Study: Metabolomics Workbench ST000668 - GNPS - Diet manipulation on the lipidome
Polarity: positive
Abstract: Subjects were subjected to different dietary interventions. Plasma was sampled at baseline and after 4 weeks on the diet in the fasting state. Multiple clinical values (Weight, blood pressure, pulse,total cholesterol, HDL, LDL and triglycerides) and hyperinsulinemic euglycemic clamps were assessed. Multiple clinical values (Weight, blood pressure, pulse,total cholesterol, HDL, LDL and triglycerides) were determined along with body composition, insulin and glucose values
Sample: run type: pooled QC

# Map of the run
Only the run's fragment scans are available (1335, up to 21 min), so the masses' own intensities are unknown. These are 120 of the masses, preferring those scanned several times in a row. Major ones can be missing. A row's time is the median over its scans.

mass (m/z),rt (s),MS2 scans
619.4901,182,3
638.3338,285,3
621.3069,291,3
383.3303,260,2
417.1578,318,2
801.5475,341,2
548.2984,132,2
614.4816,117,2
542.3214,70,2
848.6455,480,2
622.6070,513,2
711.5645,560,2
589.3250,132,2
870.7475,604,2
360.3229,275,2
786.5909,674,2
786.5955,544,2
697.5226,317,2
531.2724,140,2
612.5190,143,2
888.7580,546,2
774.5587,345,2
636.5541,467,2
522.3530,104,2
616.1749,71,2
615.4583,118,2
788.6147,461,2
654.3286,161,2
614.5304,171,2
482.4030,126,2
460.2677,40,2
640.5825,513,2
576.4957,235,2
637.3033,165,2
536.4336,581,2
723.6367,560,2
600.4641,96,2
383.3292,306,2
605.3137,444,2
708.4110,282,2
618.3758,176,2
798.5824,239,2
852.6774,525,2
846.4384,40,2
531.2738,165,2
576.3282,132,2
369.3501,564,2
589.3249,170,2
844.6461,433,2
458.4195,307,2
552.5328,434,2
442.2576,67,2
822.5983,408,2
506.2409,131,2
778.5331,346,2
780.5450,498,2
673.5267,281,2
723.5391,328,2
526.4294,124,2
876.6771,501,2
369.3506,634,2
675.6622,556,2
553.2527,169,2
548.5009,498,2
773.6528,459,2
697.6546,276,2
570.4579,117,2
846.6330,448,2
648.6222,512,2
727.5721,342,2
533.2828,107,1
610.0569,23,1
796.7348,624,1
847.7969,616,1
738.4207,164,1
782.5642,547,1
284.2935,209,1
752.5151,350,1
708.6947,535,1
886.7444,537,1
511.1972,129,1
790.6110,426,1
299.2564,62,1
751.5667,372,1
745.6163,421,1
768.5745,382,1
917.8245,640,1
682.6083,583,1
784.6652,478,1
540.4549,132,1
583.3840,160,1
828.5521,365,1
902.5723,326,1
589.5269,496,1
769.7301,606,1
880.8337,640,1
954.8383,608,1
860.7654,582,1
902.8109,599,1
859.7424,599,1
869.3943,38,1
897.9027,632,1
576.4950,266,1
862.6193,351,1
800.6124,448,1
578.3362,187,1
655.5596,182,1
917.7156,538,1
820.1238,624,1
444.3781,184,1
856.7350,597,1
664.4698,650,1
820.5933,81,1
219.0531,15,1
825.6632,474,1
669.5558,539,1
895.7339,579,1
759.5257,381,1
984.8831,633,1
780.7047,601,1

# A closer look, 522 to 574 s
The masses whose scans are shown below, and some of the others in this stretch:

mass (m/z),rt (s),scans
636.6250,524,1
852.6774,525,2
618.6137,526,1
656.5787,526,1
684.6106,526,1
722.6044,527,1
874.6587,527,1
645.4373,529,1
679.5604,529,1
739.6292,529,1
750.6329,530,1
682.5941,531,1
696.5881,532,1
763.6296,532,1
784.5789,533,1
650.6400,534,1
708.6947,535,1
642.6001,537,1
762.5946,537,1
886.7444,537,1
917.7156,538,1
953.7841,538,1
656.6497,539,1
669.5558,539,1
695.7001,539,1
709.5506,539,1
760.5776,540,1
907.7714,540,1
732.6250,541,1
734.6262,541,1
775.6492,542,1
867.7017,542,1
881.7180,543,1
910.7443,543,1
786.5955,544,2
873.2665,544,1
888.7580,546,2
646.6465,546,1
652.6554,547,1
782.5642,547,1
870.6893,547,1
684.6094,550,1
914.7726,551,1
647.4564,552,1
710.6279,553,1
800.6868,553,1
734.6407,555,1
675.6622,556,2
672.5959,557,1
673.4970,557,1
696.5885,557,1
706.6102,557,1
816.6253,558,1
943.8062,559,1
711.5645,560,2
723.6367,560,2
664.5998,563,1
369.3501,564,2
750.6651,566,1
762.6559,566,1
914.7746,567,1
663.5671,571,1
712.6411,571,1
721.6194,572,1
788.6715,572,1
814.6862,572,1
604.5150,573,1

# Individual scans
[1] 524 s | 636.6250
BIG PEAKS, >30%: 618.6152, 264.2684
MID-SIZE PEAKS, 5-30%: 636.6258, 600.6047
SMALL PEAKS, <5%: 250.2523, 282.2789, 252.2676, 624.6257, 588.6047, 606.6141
[M+H]+ of Cer 18:1;O2/23:0, C41H81NO3 (rule-based lipid annotation).
Fragment ions: 250.2523 C17H32N+; 264.2684 C18H34N+; 282.2789 C18H36NO+; 600.6047 C41H78NO+; 618.6152 C41H80NO2+; 636.6258 C41H82NO3+ precursor

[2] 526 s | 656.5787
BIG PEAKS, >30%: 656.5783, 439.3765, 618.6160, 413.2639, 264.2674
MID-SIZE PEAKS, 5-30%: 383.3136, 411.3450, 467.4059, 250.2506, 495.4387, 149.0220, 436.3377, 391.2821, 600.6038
The ion is C39H78NO6+. Estimated probability 0.97. Likely class: Glycerolipids.
Fragment ions: 264.2674 C18H34N+; 383.3136 C23H43O4+; 411.3450 C25H47O4+; 439.3765 C27H51O4+; 467.4059 C29H55O4+; 495.4387 C31H59O4+; 656.5783 C39H78NO6+ precursor

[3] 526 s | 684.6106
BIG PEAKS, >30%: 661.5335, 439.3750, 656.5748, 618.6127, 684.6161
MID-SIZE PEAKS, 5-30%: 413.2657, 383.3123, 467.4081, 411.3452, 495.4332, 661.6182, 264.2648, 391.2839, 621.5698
[M+NH4]+ of TG 38:0, C41H78O6 (rule-based lipid annotation). Sum composition; the individual chains are not resolved.
Fragment ions: 411.3452 C25H47O4+; 439.3750 C27H51O4+; 467.4081 C29H55O4+; 684.6161 C41H82NO6+ precursor

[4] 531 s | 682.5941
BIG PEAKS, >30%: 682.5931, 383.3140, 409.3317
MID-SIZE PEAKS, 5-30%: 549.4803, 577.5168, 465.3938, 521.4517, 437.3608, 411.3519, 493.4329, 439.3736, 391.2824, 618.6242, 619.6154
triacylglycerol; TG 38:1; C41H76O6; [M+NH4]+.
Fragment ions: 383.3140 C23H43O4+; 409.3317 C25H45O4+; 437.3608 C27H49O4+; 465.3938 C29H53O4+; 577.5168 C37H69O4+; 682.5931 C41H80NO6+ precursor

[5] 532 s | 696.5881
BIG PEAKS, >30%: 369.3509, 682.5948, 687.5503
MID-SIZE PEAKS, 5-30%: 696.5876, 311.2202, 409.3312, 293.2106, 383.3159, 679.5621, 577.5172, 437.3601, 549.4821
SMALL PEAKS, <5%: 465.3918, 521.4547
C45H78NO4+; most likely C45H74O4 as [M+NH4]+. No structure assigned. Estimated probability 0.97. Likely class: Steroids and steroid derivatives.
Fragment ions: 293.2106 C18H29O3+; 311.2202 C18H31O4+; 369.3509 C27H45+; 383.3159 C23H43O4+; 409.3312 C25H45O4+; 437.3601 C27H49O4+; 465.3918 C29H53O4+; 577.5172 C37H69O4+; 679.5621 C45H75O4+; 696.5876 C45H78NO4+ precursor

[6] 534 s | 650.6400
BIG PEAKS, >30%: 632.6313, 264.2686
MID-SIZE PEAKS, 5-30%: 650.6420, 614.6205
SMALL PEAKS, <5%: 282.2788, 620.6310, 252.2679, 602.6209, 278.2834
Cer 18:1;O2/24:0, C42H83NO3, [M+H]+; ceramide by its class-specific fragments.
Fragment ions: 264.2686 C18H34N+; 282.2788 C18H36NO+; 614.6205 C42H80NO+; 632.6313 C42H82NO2+; 650.6420 C42H84NO3+ precursor

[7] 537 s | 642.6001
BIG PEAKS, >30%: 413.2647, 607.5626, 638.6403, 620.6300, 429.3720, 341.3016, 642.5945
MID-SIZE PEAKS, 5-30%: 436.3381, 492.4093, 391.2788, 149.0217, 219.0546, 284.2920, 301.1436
Fragments are those of a diacylglycerol. Mass fits DG 18:0_18:0, C39H76O5, as [M+NH4]+.
Fragment ions: 607.5626 C39H75O4+; 642.5945 C39H80NO5+ precursor

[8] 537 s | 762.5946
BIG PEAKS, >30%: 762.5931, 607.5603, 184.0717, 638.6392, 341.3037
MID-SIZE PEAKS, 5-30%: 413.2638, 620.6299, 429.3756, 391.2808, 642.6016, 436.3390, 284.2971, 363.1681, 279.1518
Level 3: PC 34:0 | C42H84NO8P | [M+H]+. Only the total of carbons and double bonds is known.
Fragment ions: 341.3037 C21H41O3+; 413.2638 C19H42O7P+; 620.6299 C41H82NO2+; 642.6016 C39H80NO5+; 762.5931 C42H85NO8P+ precursor

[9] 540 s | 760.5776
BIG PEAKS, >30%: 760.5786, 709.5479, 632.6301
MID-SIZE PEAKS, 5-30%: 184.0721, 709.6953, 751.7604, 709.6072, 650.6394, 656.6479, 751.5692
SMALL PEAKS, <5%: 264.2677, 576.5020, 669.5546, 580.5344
[M+H]+ of PC 34:1, C42H82NO8P (rule-based lipid annotation).
Fragment ions: 184.0721 C5H15NO4P+; 264.2677 C18H34N+; 669.5546 C40H78O5P+; 760.5786 C42H83NO8P+ precursor

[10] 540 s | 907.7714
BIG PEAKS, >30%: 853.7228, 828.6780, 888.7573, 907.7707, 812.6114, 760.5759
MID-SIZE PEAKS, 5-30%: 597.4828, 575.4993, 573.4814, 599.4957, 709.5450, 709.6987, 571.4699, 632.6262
C59H103O6+; most likely C59H102O6 as [M+H]+. No structure assigned. Estimated probability 0.76. Likely class: Glycerolipids.
Fragment ions: 571.4699 C37H63O4+; 575.4993 C37H67O4+; 597.4828 C39H65O4+; 853.7228 C55H97O6+; 888.7573 C59H100O5+•; 907.7707 C59H103O6+ precursor

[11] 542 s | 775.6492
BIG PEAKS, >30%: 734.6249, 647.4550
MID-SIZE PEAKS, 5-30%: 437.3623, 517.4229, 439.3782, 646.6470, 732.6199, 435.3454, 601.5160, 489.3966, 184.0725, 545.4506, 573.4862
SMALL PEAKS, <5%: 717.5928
Tentative composition C47H87N2O6+. This ion alone may not settle the call. Estimated probability 0.68.
Fragment ions: 435.3454 C27H47O4+; 437.3623 C27H49O4+; 439.3782 C27H51O4+; 545.4506 C30H61N2O6+; 646.6470 C43H84NO2+; 734.6249 C45H84NO6+

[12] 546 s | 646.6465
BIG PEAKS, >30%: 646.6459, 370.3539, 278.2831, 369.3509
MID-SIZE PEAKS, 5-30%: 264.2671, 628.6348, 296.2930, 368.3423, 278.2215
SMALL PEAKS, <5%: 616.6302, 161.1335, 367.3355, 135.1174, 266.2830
ceramide; Cer 43:1;O2; C43H85NO3; [M+H-H2O]+.
Fragment ions: 135.1174 C10H15+; 264.2671 C18H34N+; 266.2830 C18H36N+; 278.2831 C19H36N+; 296.2930 C19H38NO+; 628.6348 C43H82NO+; 646.6459 C43H84NO2+ precursor

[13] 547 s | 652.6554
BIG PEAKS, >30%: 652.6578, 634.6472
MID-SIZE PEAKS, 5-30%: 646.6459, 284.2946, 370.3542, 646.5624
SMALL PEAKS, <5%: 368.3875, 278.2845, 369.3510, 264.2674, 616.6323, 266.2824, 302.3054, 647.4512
C42H86NO3+; most likely C42H85NO3 as [M+H]+. No structure assigned. Estimated probability 0.99. Likely class: Sphingolipids.
Fragment ions: 264.2674 C18H34N+; 266.2824 C18H36N+; 278.2845 C19H36N+; 284.2946 C18H38NO+; 368.3875 C24H50NO+; 634.6472 C42H84NO2+; 652.6578 C42H86NO3+ precursor

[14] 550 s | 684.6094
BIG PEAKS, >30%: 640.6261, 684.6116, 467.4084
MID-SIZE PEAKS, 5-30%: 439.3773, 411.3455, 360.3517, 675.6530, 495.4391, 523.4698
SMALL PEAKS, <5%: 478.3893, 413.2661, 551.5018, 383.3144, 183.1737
The ion is C41H82NO6+. Estimated probability 0.95. Likely class: Glycerolipids.
Fragment ions: 411.3455 C25H47O4+; 439.3773 C27H51O4+; 467.4084 C29H55O4+; 495.4391 C31H59O4+; 523.4698 C33H63O4+; 640.6261 C40H82NO4+; 684.6116 C41H82NO6+ precursor

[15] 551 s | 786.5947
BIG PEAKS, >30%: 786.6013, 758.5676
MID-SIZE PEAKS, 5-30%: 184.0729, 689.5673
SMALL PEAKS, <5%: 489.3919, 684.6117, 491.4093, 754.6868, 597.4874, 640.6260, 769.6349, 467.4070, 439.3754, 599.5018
PC 36:2, C44H84NO8P, [M+H]+; phosphatidylcholine by its class-specific fragments.
Fragment ions: 184.0729 C5H15NO4P+; 489.3919 C31H53O4+; 491.4093 C31H55O4+; 640.6260 C40H82NO4+; 758.5676 C42H81NO8P+; 786.6013 C44H85NO8P+ precursor

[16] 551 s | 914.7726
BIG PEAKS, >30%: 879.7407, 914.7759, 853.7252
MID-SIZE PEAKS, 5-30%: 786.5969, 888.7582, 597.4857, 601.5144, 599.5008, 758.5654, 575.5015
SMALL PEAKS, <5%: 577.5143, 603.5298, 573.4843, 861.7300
C57H104NO7+; most likely C57H100O7 as [M+NH4]+. No structure assigned. Estimated probability 0.93. Likely class: Glycerolipids.
Fragment ions: 575.5015 C37H67O4+; 577.5143 C37H69O4+; 597.4857 C39H65O4+; 599.5008 C39H67O4+; 601.5144 C39H69O4+; 853.7252 C55H97O6+; 879.7407 C57H99O6+; 888.7582 C55H102NO7+; 914.7759 C57H104NO7+ precursor

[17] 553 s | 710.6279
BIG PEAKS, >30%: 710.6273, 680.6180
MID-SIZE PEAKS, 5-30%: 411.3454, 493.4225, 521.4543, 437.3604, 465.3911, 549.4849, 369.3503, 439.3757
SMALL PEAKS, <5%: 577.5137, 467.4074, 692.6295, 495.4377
The ion is C43H84NO6+. Estimated probability 0.98. Likely class: Glycerolipids.
Fragment ions: 369.3503 C27H45+; 411.3454 C25H47O4+; 437.3604 C27H49O4+; 439.3757 C27H51O4+; 465.3911 C29H53O4+; 467.4074 C29H55O4+; 493.4225 C31H57O4+; 521.4543 C33H61O4+; 549.4849 C35H65O4+; 680.6180 C42H82NO5+; 710.6273 C43H84NO6+ precursor

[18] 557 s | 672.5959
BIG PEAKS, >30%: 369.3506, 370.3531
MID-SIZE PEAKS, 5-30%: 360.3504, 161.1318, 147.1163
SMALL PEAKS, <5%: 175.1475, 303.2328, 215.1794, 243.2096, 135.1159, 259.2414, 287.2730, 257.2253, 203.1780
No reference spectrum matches. No confident formula. Fragments with one fitting formula: 161.1318 C12H17+, 147.1163 C11H15+.

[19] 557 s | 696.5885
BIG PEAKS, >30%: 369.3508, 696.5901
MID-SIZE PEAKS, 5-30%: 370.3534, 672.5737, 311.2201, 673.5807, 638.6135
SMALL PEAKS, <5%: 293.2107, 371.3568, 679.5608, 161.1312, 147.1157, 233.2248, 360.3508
C45H78NO4+; most likely C45H74O4 as [M+NH4]+. No structure assigned. Estimated probability 0.94. Likely class: Steroids and steroid derivatives.
Fragment ions: 293.2107 C18H29O3+; 311.2201 C18H31O4+; 369.3508 C27H45+; 696.5901 C45H78NO4+ precursor

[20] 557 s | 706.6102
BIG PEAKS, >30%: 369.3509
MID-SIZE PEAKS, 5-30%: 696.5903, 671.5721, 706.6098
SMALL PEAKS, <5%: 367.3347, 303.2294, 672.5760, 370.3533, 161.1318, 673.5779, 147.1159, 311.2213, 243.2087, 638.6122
[M+NH4]+ of CE 20:4;O, C47H76O3. Estimated probability 0.92.
Fragment ions: 367.3347 C27H43+; 369.3509 C27H45+; 671.5721 C47H75O2+; 706.6098 C47H80NO3+ precursor

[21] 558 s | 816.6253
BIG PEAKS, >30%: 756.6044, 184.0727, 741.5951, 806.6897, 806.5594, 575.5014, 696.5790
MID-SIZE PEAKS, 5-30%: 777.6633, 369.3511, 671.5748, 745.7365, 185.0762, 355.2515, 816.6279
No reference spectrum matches. No confident formula. Precursor loses C2H4O2 to 756.6044, C2H5NO2 to 741.5951.

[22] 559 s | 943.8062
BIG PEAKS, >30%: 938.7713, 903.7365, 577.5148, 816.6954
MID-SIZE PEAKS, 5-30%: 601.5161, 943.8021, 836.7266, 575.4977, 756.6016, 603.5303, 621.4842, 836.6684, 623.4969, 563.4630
Tentative composition C63H107O5+.

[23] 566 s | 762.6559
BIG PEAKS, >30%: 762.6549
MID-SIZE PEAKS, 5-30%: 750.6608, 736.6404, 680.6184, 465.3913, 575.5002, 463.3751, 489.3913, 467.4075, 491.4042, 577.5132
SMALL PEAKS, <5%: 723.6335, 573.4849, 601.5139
The ion is C47H88NO6+. Estimated probability 1.00. Likely class: Glycerolipids.
Fragment ions: 463.3751 C29H51O4+; 465.3913 C29H53O4+; 467.4075 C29H55O4+; 489.3913 C31H53O4+; 573.4849 C37H65O4+; 575.5002 C37H67O4+; 680.6184 C42H82NO5+; 736.6404 C45H86NO6+; 762.6549 C47H88NO6+ precursor

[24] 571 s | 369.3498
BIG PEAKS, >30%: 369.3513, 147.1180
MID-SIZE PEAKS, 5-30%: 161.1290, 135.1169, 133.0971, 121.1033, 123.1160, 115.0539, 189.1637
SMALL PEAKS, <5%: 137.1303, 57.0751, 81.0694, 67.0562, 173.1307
The ion is C27H45+. Possibly formed in the source.

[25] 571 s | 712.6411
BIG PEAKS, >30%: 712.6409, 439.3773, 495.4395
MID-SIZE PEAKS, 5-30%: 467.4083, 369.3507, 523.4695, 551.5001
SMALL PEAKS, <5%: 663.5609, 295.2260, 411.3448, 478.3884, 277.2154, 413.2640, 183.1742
Lipid: TG 40:0 (C43H82O6, [M+NH4]+).
Fragment ions: 295.2260 C18H31O3+; 369.3507 C27H45+; 411.3448 C25H47O4+; 439.3773 C27H51O4+; 467.4083 C29H55O4+; 495.4395 C31H59O4+; 523.4695 C33H63O4+; 551.5001 C35H67O4+; 712.6409 C43H86NO6+ precursor

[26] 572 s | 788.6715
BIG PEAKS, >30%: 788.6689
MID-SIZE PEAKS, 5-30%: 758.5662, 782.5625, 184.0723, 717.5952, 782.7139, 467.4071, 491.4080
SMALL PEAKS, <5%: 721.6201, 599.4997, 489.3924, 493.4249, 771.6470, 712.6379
Level 3: TG 46:4 | C49H86O6 | [M+NH4]+.
Fragment ions: 467.4071 C29H55O4+; 489.3924 C31H53O4+; 491.4080 C31H55O4+; 493.4249 C31H57O4+; 599.4997 C39H67O4+; 712.6379 C47H84O4+•; 721.6201 C44H83NO6+•; 771.6470 C49H87O6+; 788.6689 C49H90NO6+ precursor

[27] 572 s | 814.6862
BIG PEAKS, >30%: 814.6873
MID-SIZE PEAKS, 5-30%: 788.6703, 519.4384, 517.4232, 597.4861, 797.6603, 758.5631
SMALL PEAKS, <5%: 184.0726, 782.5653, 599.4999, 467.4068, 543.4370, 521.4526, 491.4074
The ion is C51H92NO6+. Estimated probability 0.97. Likely class: Glycerolipids.
Fragment ions: 467.4068 C29H55O4+; 491.4074 C31H55O4+; 517.4232 C33H57O4+; 519.4384 C33H59O4+; 521.4526 C33H61O4+; 543.4370 C35H59O4+; 597.4861 C39H65O4+; 599.4999 C39H67O4+; 788.6703 C49H90NO6+; 797.6603 C51H89O6+; 814.6873 C51H92NO6+ precursor

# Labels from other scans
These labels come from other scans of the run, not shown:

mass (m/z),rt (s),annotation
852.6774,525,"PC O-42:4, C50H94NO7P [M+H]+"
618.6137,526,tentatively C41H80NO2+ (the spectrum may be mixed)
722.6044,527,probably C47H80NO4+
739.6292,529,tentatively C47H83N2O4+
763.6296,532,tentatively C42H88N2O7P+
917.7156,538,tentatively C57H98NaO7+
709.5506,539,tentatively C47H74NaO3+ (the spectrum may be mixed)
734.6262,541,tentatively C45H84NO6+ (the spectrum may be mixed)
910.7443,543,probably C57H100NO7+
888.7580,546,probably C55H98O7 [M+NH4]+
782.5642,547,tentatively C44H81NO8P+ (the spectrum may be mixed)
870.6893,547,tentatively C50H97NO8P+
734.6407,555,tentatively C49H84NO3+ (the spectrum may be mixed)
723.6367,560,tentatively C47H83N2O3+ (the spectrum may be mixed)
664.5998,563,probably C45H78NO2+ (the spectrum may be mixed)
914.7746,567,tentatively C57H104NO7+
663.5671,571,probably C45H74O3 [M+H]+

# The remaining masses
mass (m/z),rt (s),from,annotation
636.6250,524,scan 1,"Cer 18:1;O2/23:0, C41H81NO3 [M+H]+"
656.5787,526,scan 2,C39H78NO6+
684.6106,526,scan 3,"TG 38:0, C41H78O6 [M+NH4]+"
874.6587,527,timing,probably [M+Na]+ of the molecule that gives 852.6774 (PC O-42:4)
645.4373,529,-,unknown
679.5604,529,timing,probably [M+H]+ of the molecule that gives 696.5881 (C45H74O4)
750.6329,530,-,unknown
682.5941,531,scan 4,"TG 38:1, C41H76O6 [M+NH4]+"
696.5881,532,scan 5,probably C45H74O4 [M+NH4]+
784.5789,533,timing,probably [M+Na]+ of the molecule that gives 762.5946 (PC 34:0)
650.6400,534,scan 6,"Cer 18:1;O2/24:0, C42H83NO3 [M+H]+"
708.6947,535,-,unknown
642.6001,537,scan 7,"DG 18:0_18:0, C39H76O5 [M+NH4]+"
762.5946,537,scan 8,"PC 34:0, C42H84NO8P [M+H]+"
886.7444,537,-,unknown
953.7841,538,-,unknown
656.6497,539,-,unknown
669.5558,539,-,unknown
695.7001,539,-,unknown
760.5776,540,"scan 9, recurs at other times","PC 34:1, C42H82NO8P [M+H]+ (perhaps background, or a peak's tail)"
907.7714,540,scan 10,probably C59H102O6 [M+H]+
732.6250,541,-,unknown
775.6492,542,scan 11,tentatively C47H87N2O6+
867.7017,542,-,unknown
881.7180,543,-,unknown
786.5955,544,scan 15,"PC 36:2, C44H84NO8P [M+H]+"
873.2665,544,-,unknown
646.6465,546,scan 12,"Cer 43:1;O2, C43H85NO3 [M+H-H2O]+"
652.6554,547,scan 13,probably C42H85NO3 [M+H]+
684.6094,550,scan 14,C41H82NO6+
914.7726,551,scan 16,probably C57H100O7 [M+NH4]+
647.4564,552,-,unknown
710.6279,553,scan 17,C43H84NO6+
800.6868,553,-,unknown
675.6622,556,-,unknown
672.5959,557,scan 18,unknown
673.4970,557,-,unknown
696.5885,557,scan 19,probably C45H74O4 [M+NH4]+
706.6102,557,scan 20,"CE 20:4;O, C47H76O3 [M+NH4]+"
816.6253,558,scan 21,unknown
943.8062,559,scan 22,tentatively C63H107O5+
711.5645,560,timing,probably [M+Na]+ of the molecule that gives 706.6102 (CE 20:4;O)
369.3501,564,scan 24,probably C27H45+
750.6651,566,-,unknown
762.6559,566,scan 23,C47H88NO6+
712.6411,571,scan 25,"TG 40:0, C43H82O6 [M+NH4]+"
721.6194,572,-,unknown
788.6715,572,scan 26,"TG 46:4, C49H86O6 [M+NH4]+"
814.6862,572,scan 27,C51H92NO6+
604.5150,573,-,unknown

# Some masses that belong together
- At 525 s, 2 masses probably come from one molecule, PC O-42:4 (C50H94NO7P): 852.6774 [M+H]+ and 874.6587 [M+Na]+.
- At 532 s, 2 masses probably come from one molecule, C45H74O4: 696.5881 [M+NH4]+ and 679.5604 [M+H]+.
- At 537 s, 2 masses probably come from one molecule, PC 34:0 (C42H84NO8P): 762.5946 [M+H]+ and 784.5789 [M+Na]+.
- At 557 s, 2 masses probably come from one molecule, CE 20:4;O (C47H76O3): 706.6102 [M+NH4]+ and 711.5645 [M+Na]+.